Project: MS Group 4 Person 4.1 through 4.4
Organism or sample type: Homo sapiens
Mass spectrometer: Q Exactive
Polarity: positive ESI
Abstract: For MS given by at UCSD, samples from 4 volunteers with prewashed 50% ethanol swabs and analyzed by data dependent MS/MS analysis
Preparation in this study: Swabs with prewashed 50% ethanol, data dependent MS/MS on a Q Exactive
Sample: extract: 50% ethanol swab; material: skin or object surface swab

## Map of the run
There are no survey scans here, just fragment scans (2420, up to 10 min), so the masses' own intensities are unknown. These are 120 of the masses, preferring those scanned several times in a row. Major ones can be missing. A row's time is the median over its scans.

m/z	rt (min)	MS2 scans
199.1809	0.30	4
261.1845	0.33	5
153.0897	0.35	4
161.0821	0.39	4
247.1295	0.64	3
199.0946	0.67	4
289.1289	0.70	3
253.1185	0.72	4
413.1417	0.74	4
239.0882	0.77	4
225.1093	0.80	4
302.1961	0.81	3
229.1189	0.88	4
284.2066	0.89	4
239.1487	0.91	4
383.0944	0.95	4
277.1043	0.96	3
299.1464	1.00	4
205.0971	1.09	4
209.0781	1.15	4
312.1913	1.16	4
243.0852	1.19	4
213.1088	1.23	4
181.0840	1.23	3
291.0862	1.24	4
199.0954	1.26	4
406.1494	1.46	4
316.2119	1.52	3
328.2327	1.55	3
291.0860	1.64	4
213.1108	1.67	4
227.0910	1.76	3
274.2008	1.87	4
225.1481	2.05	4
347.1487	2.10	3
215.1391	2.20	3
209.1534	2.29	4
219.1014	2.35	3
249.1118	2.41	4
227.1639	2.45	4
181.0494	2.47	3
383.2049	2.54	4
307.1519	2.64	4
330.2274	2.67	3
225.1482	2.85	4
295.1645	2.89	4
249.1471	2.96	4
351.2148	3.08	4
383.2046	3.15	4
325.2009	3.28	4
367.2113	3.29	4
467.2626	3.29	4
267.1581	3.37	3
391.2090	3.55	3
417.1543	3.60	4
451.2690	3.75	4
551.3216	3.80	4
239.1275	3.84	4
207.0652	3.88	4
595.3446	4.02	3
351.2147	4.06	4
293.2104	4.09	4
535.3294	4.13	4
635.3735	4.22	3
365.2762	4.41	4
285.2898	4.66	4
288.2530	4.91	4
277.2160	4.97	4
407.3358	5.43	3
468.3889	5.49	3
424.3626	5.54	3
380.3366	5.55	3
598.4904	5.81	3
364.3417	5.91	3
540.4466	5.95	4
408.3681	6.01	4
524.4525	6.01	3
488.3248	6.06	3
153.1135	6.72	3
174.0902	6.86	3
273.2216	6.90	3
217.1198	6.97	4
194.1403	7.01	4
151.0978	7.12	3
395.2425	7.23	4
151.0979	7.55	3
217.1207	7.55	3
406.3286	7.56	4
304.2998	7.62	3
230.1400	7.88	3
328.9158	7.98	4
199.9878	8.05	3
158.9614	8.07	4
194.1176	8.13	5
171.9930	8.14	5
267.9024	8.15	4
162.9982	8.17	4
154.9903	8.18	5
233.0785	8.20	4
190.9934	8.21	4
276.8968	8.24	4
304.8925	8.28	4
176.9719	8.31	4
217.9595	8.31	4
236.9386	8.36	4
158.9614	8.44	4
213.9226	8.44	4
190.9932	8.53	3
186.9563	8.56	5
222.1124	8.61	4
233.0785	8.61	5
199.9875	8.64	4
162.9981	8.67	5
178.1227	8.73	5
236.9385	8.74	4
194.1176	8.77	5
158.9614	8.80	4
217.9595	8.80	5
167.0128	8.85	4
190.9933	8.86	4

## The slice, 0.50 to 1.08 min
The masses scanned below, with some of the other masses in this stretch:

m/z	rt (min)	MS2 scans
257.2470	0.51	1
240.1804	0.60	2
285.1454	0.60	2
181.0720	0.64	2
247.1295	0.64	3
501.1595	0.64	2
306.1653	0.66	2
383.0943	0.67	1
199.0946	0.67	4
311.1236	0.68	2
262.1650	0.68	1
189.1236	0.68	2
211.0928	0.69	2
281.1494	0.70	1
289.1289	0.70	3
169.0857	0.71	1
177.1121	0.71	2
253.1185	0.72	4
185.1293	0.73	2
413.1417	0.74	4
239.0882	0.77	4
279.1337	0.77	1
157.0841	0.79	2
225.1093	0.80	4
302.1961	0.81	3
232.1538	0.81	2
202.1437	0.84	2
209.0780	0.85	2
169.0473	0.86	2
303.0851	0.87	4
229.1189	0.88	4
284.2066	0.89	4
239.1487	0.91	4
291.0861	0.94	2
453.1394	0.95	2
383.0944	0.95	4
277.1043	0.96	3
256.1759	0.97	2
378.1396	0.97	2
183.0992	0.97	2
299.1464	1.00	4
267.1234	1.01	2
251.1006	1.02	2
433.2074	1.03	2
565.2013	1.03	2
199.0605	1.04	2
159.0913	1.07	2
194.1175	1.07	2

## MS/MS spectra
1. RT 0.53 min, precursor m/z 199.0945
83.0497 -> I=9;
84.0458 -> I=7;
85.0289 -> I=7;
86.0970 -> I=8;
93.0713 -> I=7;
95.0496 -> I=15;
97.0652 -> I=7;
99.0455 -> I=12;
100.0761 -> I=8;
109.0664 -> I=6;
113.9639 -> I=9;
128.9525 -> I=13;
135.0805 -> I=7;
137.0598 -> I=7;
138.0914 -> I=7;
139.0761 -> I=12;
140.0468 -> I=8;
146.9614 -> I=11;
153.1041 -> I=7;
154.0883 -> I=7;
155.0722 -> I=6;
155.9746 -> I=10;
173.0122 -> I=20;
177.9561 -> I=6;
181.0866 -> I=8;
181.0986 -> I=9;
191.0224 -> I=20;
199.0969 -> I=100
Unassigned.

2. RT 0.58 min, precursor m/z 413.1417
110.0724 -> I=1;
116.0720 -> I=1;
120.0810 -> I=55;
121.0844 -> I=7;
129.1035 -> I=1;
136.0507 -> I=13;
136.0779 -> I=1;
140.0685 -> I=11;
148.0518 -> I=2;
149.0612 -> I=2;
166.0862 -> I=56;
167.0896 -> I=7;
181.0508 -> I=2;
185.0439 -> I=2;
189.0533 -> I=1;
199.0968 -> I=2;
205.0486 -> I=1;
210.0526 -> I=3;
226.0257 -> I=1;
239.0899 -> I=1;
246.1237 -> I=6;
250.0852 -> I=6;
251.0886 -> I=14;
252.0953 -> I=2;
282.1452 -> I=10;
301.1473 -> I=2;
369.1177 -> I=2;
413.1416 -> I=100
Losses from the precursor: C6H10O5 to 251.0886. Low-mass fragments fit 120.0810 C8H10N+. Commonly read as 120.0810 (phenylalanine immonium), though other structures fit.

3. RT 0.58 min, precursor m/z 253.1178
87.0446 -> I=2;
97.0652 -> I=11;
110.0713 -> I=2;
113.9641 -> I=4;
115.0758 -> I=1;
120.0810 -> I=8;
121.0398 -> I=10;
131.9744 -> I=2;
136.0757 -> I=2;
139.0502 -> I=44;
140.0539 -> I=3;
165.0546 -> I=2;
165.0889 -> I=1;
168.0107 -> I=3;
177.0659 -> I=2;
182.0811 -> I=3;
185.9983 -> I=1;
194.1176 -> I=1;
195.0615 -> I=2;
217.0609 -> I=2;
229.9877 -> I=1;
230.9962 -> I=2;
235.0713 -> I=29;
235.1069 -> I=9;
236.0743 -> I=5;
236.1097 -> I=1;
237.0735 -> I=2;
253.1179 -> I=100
Likely formula C12H16N2O4 ([M+H]+, ion C12H17N2O4+). A better scan would help confirm this.
Peak assignments: 97.0652: C6H9O+ | 120.0810: C8H10N+ | 121.0398: C6H5N2O+ | 136.0757: C8H10NO+ | 139.0502: C6H7N2O2+ | 177.0659: C9H9N2O2+ (loss of C3H8O2) | 182.0811: C9H12NO3+ (loss of C3H5NO) | 235.1069: C12H15N2O3+ (loss of H2O) | 253.1179: precursor

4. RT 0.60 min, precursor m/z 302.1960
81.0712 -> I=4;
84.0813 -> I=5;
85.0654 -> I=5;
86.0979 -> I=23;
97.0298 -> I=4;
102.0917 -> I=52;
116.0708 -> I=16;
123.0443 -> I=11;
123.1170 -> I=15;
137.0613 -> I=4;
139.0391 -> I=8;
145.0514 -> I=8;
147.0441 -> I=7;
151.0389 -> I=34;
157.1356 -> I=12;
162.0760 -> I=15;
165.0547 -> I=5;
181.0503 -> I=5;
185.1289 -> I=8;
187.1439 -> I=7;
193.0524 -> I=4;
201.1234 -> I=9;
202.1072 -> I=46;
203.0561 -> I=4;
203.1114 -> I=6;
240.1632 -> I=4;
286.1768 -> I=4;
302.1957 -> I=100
Best ion formula, uncertain: C15H28NO5+.
Ranked candidates for C15H27NO5 [M+H]+: CC1(C)CC(O)CC(C)(C)N1CCOC(=O)CCC(=O)O: 0.41 | CC1(C)CC(OC(=O)CCC(=O)O)CC(C)(C)N1CCO: 0.08 | none of these: 0.51
Peak assignments: 84.0813: C5H10N+ | 85.0654: C5H9O+ | 102.0917: C5H12NO+ | 116.0708: C5H10NO2+ | 123.0443: C7H7O2+ | 123.1170: C9H15+ | 139.0391: C7H7O3+ | 145.0514: C9H7NO+• | 147.0441: C9H7O2+ | 151.0389: C8H7O3+ | 162.0760: C6H12NO4+ | 165.0547: C9H9O3+ | 202.1072: C9H16NO4+ | 302.1957: precursor

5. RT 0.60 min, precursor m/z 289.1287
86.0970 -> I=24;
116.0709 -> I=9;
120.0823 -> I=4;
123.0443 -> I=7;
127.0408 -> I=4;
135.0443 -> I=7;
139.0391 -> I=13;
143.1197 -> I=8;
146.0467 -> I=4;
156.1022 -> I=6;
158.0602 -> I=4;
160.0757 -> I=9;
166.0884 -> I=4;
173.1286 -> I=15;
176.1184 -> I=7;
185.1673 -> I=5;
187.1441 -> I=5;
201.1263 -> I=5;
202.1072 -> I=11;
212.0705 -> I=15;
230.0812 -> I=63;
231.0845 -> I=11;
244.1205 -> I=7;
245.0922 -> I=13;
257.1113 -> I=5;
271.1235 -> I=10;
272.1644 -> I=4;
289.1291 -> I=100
Best ion formula, uncertain: C14H17N4O3+. A better scan would help confirm this.
Peak assignments: 86.0970: C5H12N+ | 116.0709: C5H10NO2+ | 123.0443: C7H7O2+ | 135.0443: C8H7O2+ | 139.0391: C7H7O3+ | 156.1022: C8H14NO2+ | 158.0602: C10H8NO+ | 160.0757: C10H10NO+ | 176.1184: C10H14N3+ | 212.0705: C13H10NO2+ (loss of CH7N3O) | 230.0812: C13H12NO3+ (loss of CH5N3) | 245.0922: C13H13N2O3+ (loss of CH4N2) | 289.1291: precursor

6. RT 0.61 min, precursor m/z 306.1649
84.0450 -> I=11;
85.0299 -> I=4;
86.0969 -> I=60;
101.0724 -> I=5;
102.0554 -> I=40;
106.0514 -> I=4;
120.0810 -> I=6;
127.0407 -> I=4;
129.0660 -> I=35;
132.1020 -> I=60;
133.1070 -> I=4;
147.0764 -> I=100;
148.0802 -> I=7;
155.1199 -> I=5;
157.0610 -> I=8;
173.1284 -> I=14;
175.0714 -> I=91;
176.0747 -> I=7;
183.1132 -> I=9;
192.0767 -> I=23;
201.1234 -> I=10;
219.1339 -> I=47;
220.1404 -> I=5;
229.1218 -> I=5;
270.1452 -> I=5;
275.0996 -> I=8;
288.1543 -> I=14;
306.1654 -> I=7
Likely formula C12H23N3O6 ([M+H]+, ion C12H24N3O6+).
Ranked candidates for C12H23N3O6 [M+H]+: Ser-Ser-Leu, CC(C)CC(NC(=O)C(CO)NC(=O)C(N)CO)C(=O)O: 0.49 | Ser-Ser-Ile, CCC(C)C(NC(=O)C(CO)NC(=O)C(N)CO)C(=O)O: 0.10 | none of these: 0.41
Peak assignments: 84.0450: C4H6NO+ | 86.0969: C5H12N+ | 102.0554: C4H8NO2+ | 120.0810: C8H10N+ | 129.0660: C5H9N2O2+ | 132.1020: C6H14NO2+ | 147.0764: C5H11N2O3+ | 157.0610: C6H9N2O3+ | 173.1284: C8H17N2O2+ | 175.0714: C6H11N2O4+ | 183.1132: C9H15N2O2+ | 192.0767: C9H10N3O2+ | 201.1234: C9H17N2O3+ | 219.1339: C9H19N2O4+ (loss of C3H5NO2) | 270.1452: C12H20N3O4+ (loss of 2 H2O) | 288.1543: C12H22N3O5+ (loss of H2O) | 306.1654: precursor

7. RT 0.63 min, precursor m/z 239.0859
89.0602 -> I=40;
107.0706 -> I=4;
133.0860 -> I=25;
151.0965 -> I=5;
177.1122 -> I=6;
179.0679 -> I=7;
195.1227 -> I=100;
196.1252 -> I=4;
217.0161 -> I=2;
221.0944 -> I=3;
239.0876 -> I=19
Not annotated.

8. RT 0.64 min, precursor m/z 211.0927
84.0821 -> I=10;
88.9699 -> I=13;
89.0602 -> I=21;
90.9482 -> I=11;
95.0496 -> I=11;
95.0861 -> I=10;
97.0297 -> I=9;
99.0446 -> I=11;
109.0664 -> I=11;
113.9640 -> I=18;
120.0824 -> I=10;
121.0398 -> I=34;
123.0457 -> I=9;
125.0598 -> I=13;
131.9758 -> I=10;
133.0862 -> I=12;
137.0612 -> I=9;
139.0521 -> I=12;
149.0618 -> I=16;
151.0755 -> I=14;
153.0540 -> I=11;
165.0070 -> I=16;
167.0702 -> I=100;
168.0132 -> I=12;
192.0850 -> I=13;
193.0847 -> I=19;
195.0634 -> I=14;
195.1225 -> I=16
Low-mass fragments fit 133.0862 C6H13O3+, 99.0446 C5H7O2+, 95.0861 C7H11+, 89.0602 C4H9O2+. Commonly read as 89.0602 (polyethylene glycol unit), though other structures fit.

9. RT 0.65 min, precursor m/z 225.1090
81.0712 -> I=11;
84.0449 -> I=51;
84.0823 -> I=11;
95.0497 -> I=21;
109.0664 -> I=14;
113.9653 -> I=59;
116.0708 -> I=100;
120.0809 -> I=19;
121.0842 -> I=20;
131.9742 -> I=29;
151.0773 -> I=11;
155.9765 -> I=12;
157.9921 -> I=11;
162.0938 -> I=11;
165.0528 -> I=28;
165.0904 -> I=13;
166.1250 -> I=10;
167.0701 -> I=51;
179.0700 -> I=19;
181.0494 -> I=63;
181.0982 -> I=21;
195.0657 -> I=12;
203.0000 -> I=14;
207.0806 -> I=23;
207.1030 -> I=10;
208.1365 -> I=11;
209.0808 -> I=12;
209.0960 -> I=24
Low-mass fragments fit 116.0708 C5H10NO2+.

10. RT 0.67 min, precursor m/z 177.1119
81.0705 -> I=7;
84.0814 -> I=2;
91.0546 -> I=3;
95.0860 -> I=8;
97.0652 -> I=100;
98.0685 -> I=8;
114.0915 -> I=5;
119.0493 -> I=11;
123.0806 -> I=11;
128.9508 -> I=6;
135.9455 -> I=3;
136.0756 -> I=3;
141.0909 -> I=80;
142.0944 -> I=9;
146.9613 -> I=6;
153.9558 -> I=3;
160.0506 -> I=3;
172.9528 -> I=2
Likely formula C8H16O4 ([M+H]+, ion C8H17O4+).
Ranked candidates for C8H16O4 [M+H]+: CC(O)C1(O)CCC(O)OC1C (in silico): 0.18 | 2,3-Dihydropyrenophorolic acid, CC(O)CCC(O)CCC(=O)O: 0.04 | none of these: 0.78
Peak assignments: 81.0705: C6H9+ | 95.0860: C7H11+ | 97.0652: C6H9O+ | 123.0806: C8H11O+ (loss of 3 H2O) | 141.0909: C8H13O2+ (loss of 2 H2O)

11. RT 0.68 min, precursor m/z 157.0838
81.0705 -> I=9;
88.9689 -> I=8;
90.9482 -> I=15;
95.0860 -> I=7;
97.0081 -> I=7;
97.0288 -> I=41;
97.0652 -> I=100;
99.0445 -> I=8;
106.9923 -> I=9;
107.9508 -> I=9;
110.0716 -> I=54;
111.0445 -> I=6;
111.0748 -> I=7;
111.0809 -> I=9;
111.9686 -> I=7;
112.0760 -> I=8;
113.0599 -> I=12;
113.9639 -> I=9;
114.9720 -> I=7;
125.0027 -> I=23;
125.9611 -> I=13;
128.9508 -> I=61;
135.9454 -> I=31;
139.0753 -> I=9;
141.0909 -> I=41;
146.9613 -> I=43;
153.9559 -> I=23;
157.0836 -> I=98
Best ion formula, uncertain: C6H14NaO3+. The call may need more than this one scan. Much of the strong signal is not assigned to this ion.

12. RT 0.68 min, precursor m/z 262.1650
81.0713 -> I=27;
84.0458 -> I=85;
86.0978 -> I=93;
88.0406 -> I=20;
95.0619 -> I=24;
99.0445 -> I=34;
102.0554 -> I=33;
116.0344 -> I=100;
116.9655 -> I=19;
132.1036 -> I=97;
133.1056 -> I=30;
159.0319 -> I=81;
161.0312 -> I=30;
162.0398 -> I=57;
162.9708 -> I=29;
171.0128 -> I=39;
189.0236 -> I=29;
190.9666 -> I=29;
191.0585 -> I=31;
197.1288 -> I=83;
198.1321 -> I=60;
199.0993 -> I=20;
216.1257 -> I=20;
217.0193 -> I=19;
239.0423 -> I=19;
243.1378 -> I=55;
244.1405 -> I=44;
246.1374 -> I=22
Low-mass fragments fit 116.0344 C4H6NO3+, 102.0554 C4H8NO2+, 99.0445 C5H7O2+.

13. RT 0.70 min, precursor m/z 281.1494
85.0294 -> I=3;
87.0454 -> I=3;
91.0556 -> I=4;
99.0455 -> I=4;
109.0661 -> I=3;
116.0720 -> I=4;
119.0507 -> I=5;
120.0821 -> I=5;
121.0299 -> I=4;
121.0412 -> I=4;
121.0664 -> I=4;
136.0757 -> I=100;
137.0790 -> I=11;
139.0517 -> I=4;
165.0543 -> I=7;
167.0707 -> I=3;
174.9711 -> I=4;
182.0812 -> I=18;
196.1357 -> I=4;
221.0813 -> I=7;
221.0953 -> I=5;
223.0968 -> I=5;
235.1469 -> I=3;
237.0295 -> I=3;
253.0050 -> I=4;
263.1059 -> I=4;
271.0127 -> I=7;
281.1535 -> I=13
Likely formula C14H20N2O4 ([M+H]+, ion C14H21N2O4+). Class: Carboxylic acids and derivatives.
Peak assignments: 136.0757: C8H10NO+ | 165.0543: C9H9O3+ | 182.0812: C9H12NO3+ (loss of C5H9NO) | 221.0813: C12H13O4+ (loss of C2H8N2) | 223.0968: C12H15O4+ (loss of C2H6N2)

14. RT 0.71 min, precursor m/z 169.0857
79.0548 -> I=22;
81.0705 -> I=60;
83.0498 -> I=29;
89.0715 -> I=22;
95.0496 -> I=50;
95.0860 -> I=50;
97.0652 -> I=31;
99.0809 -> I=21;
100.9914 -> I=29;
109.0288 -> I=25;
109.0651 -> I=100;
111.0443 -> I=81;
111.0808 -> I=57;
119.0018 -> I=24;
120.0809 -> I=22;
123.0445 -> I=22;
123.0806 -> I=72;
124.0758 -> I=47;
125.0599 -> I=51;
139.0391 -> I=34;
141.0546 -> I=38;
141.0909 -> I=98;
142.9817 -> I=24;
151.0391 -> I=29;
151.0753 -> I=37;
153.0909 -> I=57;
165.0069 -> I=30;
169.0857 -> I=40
Precursor ion composition C9H13O3+; no structure assigned.
Peak assignments: 79.0548: C6H7+ (loss of C3H6O3) | 81.0705: C6H9+ (loss of C3H4O3) | 83.0498: C5H7O+ (loss of C4H6O2) | 95.0496: C6H7O+ (loss of C3H6O2) | 95.0860: C7H11+ (loss of C2H2O3) | 97.0652: C6H9O+ (loss of C3H4O2) | 99.0809: C6H11O+ (loss of C3H2O2) | 109.0288: C6H5O2+ (loss of C3H8O) | 109.0651: C7H9O+ (loss of C2H4O2) | 111.0443: C6H7O2+ (loss of C3H6O) | 111.0808: C7H11O+ (loss of C2H2O2) | 123.0445: C7H7O2+ (loss of C2H6O) | 123.0806: C8H11O+ (loss of CH2O2) | 125.0599: C7H9O2+ (loss of C2H4O) | 139.0391: C7H7O3+ (loss of C2H6) | 141.0546: C7H9O3+ (loss of C2H4) | 141.0909: C8H13O2+ (loss of CO) | 151.0753: C9H11O2+ (loss of H2O) | 169.0857: precursor

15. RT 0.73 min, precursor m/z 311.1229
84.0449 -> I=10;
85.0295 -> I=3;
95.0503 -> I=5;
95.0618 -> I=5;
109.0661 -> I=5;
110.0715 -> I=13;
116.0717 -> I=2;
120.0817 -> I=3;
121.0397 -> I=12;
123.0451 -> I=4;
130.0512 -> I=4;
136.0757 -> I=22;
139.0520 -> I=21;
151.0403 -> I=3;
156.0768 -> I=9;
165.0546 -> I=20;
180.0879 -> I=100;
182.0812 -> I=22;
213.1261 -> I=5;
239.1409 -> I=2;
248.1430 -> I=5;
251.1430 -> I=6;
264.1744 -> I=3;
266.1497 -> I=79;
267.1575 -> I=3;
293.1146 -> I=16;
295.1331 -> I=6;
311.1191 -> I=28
Likely formula C14H18N2O6 ([M+H]+, ion C14H19N2O6+).

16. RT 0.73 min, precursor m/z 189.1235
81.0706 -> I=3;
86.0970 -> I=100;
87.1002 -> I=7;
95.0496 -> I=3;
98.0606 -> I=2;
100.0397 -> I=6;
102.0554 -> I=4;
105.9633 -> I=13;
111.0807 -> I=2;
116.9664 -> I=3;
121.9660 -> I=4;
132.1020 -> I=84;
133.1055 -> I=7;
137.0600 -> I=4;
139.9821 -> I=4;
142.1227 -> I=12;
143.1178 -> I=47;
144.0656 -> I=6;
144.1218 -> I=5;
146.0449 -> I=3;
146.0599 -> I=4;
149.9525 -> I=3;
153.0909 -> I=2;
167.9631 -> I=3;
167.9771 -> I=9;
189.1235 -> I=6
Ion formula C8H17N2O3+; adduct and structure open. Class: Carboxylic acids and derivatives.
Peak assignments: 86.0970: C5H12N+ | 100.0397: C4H6NO2+ (loss of C4H11NO) | 132.1020: C6H14NO2+ (loss of C2H3NO) | 143.1178: C7H15N2O+ (loss of CH2O2) | 144.0656: C6H10NO3+ (loss of C2H7N) | 189.1235: precursor

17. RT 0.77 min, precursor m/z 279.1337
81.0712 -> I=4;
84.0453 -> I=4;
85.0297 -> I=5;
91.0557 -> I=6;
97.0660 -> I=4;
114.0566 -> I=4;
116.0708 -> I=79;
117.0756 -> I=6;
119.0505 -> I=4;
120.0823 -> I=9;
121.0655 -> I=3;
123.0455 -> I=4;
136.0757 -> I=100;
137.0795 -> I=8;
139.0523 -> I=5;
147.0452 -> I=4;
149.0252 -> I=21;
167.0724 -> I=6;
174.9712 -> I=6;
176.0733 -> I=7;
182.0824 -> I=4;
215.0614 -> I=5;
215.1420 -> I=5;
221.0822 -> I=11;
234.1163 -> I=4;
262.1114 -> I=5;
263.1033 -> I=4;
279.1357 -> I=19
Best ion formula, uncertain: C14H19N2O4+. The call may need more than this one scan.
Peak assignments: 84.0453: C4H6NO+ | 116.0708: C5H10NO2+ | 136.0757: C8H10NO+ | 263.1033: C13H15N2O4+ (loss of CH4) | 279.1357: precursor

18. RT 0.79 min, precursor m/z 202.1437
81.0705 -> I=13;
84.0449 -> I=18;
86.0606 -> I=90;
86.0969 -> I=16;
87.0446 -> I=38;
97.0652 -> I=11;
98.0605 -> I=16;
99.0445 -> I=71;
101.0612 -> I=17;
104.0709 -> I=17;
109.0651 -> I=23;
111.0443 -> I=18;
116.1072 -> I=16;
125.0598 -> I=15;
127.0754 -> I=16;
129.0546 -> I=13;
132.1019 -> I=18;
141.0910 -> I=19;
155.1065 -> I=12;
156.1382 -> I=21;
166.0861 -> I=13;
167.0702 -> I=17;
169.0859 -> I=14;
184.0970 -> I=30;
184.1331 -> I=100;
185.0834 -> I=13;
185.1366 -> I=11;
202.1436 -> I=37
Likely formula C10H19NO3 ([M+H]+, ion C10H20NO3+).
Peak assignments: 81.0705: C6H9+ | 84.0449: C4H6NO+ | 86.0606: C4H8NO+ | 86.0969: C5H12N+ | 87.0446: C4H7O2+ | 97.0652: C6H9O+ | 98.0605: C5H8NO+ | 99.0445: C5H7O2+ | 104.0709: C4H10NO2+ (loss of C6H10O) | 109.0651: C7H9O+ | 111.0443: C6H7O2+ | 116.1072: C6H14NO+ (loss of C4H6O2) | 125.0598: C7H9O2+ | 127.0754: C7H11O2+ (loss of C3H9NO) | 129.0546: C6H9O3+ (loss of C4H11N) | 132.1019: C6H14NO2+ (loss of C4H6O) | 141.0910: C8H13O2+ (loss of C2H7NO) | 155.1065: C9H15O2+ (loss of CH5NO) | 156.1382: C9H18NO+ (loss of CH2O2) | 184.1331: C10H18NO2+ (loss of H2O) | 202.1436: precursor

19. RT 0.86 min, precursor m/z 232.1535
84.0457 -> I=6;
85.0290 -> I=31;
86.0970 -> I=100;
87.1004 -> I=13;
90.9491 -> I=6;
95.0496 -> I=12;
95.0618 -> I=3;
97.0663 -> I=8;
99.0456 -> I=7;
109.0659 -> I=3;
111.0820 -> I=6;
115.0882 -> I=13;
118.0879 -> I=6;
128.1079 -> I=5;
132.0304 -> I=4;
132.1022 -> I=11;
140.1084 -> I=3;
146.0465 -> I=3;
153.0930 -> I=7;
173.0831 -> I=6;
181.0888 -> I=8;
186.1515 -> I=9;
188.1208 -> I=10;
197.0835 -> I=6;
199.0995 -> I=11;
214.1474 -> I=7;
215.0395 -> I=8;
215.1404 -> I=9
Ion formula C11H22NO4+; adduct and structure open. Class: Carboxylic acids and derivatives.
Peak assignments: 85.0290: C4H5O2+ | 86.0970: C5H12N+ | 95.0496: C6H7O+ | 128.1079: C7H14NO+ | 132.1022: C6H14NO2+

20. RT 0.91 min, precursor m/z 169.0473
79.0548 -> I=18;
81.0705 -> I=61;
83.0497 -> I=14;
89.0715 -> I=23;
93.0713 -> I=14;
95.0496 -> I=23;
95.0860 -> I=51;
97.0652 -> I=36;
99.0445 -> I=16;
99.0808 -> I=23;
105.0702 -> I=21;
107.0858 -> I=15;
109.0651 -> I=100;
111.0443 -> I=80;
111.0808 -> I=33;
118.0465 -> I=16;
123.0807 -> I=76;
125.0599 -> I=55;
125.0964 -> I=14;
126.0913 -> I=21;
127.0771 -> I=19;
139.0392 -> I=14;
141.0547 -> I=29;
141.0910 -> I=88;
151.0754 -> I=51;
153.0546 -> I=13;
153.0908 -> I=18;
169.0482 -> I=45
Best ion formula, uncertain: C6H10NaO4+. A better scan would help confirm this. Much of the strong signal is not assigned to this ion.

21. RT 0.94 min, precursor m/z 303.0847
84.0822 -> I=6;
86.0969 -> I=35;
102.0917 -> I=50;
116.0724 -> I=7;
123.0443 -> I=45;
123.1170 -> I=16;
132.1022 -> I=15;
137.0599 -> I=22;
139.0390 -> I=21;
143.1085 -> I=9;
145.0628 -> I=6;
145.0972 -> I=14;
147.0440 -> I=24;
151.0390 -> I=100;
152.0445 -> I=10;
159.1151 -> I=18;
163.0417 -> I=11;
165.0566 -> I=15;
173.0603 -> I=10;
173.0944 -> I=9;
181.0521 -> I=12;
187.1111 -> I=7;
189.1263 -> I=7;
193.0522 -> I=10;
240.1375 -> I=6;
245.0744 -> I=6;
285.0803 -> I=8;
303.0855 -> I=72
Low-mass fragments fit 145.0972 C6H13N2O2+, 139.0390 C7H7O3+, 132.1022 C6H14NO2+, 123.0443 C7H7O2+, 102.0917 C5H12NO+, 86.0969 C5H12N+. Commonly read as 86.0969 (leucine or isoleucine immonium), though other structures fit.

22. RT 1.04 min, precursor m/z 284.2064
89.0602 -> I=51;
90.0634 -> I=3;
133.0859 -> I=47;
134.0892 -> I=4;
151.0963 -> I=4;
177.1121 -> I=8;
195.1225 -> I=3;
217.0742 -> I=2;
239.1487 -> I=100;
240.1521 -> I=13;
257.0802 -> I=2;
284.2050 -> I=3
Tentatively 3,6,9,12,15-Pentaoxaheptadecan-1-ol, CCOCCOCCOCCOCCOCCO (C12H26O6, [M+NH4]+). Class: Organooxygen compounds.
Ranked candidates for C12H26O6 [M+NH4]+: 3,6,9,12,15-Pentaoxaheptadecan-1-ol, CCOCCOCCOCCOCCOCCO: 0.55 | none of these: 0.45
Peak assignments: 89.0602: C4H9O2+ | 133.0859: C6H13O3+ | 151.0963: C6H15O4+ | 239.1487: C10H23O6+ (loss of C2H7N) | 284.2050: precursor

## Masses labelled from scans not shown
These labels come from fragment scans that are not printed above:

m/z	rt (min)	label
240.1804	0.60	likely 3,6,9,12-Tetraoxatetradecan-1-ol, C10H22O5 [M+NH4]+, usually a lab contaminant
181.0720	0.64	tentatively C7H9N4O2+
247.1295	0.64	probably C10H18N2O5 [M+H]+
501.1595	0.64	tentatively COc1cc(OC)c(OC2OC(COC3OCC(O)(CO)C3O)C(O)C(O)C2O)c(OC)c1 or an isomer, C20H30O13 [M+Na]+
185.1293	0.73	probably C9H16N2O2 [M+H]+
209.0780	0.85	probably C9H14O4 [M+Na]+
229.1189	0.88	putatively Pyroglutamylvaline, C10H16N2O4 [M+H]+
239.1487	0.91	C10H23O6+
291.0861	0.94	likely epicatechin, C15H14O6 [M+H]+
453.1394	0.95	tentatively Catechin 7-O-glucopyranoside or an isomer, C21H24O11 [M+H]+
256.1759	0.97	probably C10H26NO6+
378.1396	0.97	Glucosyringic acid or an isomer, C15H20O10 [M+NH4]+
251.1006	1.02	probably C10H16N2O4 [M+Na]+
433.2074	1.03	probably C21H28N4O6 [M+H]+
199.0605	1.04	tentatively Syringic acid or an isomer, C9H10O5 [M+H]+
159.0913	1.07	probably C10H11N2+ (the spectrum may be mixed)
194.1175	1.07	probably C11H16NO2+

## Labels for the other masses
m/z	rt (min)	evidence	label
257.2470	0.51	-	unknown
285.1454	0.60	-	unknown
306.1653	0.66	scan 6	probably C12H23N3O6 [M+H]+
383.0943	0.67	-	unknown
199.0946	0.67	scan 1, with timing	probably [M+Na]+ of the molecule that gives 177.1121 (C8H16O4)
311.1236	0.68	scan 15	probably C14H18N2O6 [M+H]+
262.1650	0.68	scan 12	unknown
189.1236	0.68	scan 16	C8H17N2O3+
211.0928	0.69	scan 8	unknown
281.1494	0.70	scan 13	probably C14H20N2O4 [M+H]+
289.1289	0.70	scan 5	tentatively C14H17N4O3+
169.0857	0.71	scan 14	C9H13O3+
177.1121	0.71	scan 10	probably C8H16O4 [M+H]+
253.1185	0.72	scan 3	probably C12H16N2O4 [M+H]+
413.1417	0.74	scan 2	unknown
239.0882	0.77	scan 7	unknown
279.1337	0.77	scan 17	tentatively C14H19N2O4+
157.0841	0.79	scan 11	tentatively C6H14NaO3+ (the spectrum may be mixed)
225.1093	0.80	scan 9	unknown
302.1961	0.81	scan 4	tentatively C15H28NO5+
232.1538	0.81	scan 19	C11H22NO4+
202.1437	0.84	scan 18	probably C10H19NO3 [M+H]+
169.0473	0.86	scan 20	tentatively C6H10NaO4+ (the spectrum may be mixed)
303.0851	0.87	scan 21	unknown
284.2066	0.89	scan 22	tentatively 3,6,9,12,15-Pentaoxaheptadecan-1-ol, C12H26O6 [M+NH4]+, usually a lab contaminant
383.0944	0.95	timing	probably [M+Na]+ of the molecule that gives 378.1396 (Glucosyringic acid or an isomer)
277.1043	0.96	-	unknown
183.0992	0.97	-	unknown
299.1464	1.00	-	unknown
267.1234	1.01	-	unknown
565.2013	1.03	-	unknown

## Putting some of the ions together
- At 0.71 min, 2 masses probably come from one molecule, C8H16O4: 177.1121 [M+H]+ and 199.0946 [M+Na]+.
- At 0.97 min, 2 masses probably come from one molecule, Glucosyringic acid or an isomer (C15H20O10): 378.1396 [M+NH4]+ and 383.0944 [M+Na]+.